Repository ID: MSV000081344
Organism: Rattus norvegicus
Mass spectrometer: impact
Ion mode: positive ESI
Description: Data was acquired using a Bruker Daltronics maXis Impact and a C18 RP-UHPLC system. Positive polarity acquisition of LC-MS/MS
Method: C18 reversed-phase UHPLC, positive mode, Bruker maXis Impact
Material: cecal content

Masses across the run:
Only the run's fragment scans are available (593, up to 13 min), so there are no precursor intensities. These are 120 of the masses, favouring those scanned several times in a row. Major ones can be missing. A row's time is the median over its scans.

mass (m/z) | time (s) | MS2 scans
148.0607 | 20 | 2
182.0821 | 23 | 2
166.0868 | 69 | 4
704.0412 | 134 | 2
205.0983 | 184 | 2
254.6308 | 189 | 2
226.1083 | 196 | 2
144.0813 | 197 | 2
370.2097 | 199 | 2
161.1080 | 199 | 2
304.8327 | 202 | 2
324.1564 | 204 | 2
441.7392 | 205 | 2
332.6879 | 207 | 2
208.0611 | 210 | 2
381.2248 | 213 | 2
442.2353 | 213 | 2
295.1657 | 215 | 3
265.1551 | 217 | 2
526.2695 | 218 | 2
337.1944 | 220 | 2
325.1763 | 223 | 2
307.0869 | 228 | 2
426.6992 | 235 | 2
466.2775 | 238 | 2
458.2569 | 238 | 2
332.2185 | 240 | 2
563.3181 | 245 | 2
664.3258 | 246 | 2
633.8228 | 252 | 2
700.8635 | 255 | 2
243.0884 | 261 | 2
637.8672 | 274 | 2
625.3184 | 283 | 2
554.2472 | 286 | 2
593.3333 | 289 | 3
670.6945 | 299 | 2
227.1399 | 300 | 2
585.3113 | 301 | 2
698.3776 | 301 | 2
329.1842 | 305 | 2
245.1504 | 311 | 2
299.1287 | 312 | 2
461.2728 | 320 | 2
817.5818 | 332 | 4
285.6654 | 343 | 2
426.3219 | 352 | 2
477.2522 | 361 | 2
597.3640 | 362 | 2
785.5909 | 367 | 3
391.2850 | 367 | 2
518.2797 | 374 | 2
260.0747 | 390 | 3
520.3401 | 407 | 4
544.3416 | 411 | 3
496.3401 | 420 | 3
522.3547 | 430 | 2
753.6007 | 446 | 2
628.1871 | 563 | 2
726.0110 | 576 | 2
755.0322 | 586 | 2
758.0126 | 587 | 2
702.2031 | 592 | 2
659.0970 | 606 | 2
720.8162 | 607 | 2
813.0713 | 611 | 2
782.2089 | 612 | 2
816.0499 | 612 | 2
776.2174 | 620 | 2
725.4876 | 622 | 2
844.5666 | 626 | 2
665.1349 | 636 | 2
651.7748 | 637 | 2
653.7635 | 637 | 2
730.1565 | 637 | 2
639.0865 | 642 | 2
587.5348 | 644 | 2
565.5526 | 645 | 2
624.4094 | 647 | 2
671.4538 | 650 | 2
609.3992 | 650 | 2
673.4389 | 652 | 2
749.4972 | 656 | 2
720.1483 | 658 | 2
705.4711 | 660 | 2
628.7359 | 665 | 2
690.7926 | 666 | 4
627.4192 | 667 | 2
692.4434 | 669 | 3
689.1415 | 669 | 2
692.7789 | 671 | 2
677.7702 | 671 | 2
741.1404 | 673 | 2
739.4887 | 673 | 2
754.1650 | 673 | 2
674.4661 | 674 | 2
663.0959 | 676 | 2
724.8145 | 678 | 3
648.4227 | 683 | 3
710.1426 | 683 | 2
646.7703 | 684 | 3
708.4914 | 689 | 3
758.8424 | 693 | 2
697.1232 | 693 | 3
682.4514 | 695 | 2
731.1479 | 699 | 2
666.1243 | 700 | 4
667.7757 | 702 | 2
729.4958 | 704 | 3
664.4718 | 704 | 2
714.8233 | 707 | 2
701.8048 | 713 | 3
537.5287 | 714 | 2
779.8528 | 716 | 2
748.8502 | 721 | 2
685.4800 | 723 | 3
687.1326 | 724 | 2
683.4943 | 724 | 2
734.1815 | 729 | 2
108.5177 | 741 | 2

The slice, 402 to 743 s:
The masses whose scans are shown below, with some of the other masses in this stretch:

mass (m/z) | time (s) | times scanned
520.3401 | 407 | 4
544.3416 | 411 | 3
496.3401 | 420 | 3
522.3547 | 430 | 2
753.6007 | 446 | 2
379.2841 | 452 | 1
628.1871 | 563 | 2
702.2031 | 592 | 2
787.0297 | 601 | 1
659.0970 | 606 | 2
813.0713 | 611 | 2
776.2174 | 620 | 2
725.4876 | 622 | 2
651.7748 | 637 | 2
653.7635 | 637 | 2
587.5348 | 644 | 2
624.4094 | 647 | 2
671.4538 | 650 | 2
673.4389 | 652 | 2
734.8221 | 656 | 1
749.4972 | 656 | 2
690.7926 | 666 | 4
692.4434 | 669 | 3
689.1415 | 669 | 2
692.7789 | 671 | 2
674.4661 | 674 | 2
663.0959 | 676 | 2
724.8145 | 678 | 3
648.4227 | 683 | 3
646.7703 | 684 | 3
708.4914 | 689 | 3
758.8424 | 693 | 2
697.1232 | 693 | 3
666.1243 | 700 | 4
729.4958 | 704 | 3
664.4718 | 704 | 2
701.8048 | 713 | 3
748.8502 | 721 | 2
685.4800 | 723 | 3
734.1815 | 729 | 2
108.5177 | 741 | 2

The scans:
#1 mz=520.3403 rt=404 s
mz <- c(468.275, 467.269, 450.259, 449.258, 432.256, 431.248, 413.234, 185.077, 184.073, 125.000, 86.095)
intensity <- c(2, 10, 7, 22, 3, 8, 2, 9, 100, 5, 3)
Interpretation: C26H51NO7P+; most likely C26H50NO7P as [M+H]+. No structure assigned. Likely class: Glycerophospholipids.

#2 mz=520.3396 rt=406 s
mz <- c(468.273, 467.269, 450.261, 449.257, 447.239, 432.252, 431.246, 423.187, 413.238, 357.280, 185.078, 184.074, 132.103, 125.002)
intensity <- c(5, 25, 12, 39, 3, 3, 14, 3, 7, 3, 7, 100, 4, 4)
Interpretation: C26H51NO7P+; most likely C26H50NO7P as [M+H]+. No structure assigned. Likely class: Glycerophospholipids.

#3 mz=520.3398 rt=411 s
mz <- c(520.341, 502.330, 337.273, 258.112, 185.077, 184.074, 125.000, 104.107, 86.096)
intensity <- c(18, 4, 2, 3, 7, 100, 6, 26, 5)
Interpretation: Peaks explained: 184.074 C5H15NO4P+, 125.000 C2H6O4P+, 104.107 C5H14NO+. lysophosphatidylcholine; LPC 18:2; C26H50NO7P; [M+H]+.

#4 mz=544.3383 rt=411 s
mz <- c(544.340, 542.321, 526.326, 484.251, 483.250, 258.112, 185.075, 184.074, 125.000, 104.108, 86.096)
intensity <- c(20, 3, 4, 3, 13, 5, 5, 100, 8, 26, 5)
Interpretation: Fragment formulas: 184.074 C5H15NO4P+, 125.000 C2H6O4P+, 104.108 C5H14NO+, 86.096 C5H12N+. LPC 20:4, C28H50NO7P, [M+H]+; lysophosphatidylcholine by its class-specific fragments.

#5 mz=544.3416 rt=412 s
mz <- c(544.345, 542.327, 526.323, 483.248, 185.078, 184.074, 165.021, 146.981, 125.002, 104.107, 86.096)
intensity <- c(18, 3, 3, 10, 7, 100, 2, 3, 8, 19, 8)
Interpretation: Likely the lipid LPC 20:4 (C28H50NO7P, [M+H]+).

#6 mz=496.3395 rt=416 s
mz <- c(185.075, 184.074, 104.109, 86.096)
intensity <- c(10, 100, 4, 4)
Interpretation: Composition C24H51NO7P+; not identified further. Likely class: Glycerophospholipids.

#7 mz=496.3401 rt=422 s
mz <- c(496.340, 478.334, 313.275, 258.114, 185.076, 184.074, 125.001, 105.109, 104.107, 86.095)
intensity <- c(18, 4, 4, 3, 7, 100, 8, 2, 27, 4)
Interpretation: Fragments are those of a lysophosphatidylcholine. Mass fits LPC 16:0, C24H50NO7P, as [M+H]+.

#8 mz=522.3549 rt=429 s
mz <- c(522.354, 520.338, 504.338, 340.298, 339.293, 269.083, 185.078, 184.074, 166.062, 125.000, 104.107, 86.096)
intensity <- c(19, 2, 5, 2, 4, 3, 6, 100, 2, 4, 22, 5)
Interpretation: LPC 18:1, C26H52NO7P, [M+H]+; lysophosphatidylcholine by its class-specific fragments.

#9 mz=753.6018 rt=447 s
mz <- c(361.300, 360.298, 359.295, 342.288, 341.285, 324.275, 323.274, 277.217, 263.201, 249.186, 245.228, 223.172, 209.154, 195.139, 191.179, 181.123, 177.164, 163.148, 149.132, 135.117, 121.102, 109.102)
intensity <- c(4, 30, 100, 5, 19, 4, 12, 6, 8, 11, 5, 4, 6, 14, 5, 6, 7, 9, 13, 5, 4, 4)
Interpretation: Composition C48H81O6+; not identified further. Likely class: Steroids and steroid derivatives.

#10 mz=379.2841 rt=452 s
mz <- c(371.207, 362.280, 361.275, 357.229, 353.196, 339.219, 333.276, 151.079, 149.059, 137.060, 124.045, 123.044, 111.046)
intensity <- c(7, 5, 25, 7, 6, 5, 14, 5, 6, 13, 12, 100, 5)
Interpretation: Assigned product ions: 361.275 C23H37O3+, 333.276 C22H37O2+, 123.044 C7H7O2+. Composition C23H39O4+; not identified further.

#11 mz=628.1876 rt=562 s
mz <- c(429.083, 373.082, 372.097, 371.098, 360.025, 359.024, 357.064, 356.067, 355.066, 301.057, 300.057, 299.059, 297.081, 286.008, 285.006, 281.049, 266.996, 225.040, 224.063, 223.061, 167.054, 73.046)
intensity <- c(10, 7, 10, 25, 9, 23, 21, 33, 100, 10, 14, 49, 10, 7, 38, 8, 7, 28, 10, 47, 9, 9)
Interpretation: Likely siloxane background ion.

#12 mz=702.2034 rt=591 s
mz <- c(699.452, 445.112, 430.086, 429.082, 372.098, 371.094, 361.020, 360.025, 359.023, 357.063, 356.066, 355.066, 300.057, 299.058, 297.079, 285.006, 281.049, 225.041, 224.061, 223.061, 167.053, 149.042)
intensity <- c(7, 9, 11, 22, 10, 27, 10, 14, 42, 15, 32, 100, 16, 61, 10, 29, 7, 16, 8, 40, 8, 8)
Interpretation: Likely siloxane background ion.

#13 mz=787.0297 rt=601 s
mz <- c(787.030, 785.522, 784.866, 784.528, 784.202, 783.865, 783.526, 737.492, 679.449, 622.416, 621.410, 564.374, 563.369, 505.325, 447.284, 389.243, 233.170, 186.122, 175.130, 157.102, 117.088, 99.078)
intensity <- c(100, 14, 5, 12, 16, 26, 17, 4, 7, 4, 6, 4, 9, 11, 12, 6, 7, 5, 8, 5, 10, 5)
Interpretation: Fragments with one fitting formula: 157.102 C12H13+.

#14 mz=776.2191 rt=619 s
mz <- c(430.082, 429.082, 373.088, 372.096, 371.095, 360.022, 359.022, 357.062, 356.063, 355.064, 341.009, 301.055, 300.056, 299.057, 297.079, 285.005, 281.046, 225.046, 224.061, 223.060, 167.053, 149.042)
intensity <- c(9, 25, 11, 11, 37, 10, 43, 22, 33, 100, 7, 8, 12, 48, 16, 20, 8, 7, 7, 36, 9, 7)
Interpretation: Likely siloxane background ion.

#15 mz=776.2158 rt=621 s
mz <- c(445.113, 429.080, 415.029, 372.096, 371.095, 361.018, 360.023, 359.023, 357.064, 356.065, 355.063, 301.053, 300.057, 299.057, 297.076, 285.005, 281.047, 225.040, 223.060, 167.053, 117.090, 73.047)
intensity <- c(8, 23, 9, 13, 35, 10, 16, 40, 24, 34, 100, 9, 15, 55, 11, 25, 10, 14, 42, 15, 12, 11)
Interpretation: Likely siloxane background ion. A better scan would help confirm this.

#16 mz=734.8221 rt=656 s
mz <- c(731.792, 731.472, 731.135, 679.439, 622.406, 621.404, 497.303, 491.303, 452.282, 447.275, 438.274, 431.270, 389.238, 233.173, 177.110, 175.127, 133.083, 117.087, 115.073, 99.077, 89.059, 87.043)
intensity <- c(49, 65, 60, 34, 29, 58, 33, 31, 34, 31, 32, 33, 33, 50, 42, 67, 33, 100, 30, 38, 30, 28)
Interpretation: Fragments with one fitting formula: 89.059 C4H9O2+, 87.043 C4H7O2+.

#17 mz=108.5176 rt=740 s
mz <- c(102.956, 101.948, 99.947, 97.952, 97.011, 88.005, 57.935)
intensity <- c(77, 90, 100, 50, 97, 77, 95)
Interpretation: Likely inorganic or metal-containing ion. A better scan would help confirm this.

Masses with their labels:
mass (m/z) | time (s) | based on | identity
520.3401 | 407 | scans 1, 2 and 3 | LPC 18:2, C26H50NO7P [M+H]+
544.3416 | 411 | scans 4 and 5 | LPC 20:4, C28H50NO7P [M+H]+
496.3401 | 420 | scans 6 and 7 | LPC 16:0, C24H50NO7P [M+H]+
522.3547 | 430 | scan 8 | LPC 18:1, C26H52NO7P [M+H]+
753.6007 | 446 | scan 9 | C48H81O6+
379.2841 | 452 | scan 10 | C23H39O4+
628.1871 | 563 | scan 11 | probably a siloxane background ion
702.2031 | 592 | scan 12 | probably a siloxane background ion
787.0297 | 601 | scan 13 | no label
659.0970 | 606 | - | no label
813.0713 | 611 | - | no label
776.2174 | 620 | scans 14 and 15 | probably a siloxane background ion
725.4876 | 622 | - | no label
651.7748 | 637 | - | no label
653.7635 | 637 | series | probably a PEG-type polymer or detergent, one of a series 44.026 Da apart in neutral mass
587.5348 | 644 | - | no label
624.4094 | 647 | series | probably a PEG-type polymer or detergent, one of a series 44.026 Da apart in neutral mass
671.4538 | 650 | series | probably a PEG-type polymer or detergent, one of a series 44.026 Da apart in neutral mass
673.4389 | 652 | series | probably a PEG-type polymer or detergent, one of a series 44.026 Da apart in neutral mass
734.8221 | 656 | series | probably a PEG-type polymer or detergent, one of a series 44.026 Da apart in neutral mass
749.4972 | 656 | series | probably a PEG-type polymer or detergent, one of a series 44.026 Da apart in neutral mass
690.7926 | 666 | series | probably a PEG-type polymer or detergent, one of a series 44.026 Da apart in neutral mass
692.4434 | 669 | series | probably a PEG-type polymer or detergent, one of a series 44.026 Da apart in neutral mass
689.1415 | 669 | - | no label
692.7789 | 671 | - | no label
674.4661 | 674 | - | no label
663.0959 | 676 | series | probably a PEG-type polymer or detergent, one of a series 44.026 Da apart in neutral mass
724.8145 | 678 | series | probably a PEG-type polymer or detergent, one of a series 44.026 Da apart in neutral mass
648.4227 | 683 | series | probably a PEG-type polymer or detergent, one of a series 44.026 Da apart in neutral mass
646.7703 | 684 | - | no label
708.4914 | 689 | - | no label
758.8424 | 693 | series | probably a PEG-type polymer or detergent, one of a series 44.026 Da apart in neutral mass
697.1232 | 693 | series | probably a PEG-type polymer or detergent, one of a series 44.026 Da apart in neutral mass
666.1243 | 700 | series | probably a PEG-type polymer or detergent, one of a series 44.026 Da apart in neutral mass
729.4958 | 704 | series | probably a PEG-type polymer or detergent, one of a series 44.026 Da apart in neutral mass
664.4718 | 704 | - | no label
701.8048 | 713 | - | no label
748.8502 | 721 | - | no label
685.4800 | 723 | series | probably a PEG-type polymer or detergent, one of a series 44.026 Da apart in neutral mass
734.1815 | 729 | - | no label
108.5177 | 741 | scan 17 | probably an inorganic or metal-containing ion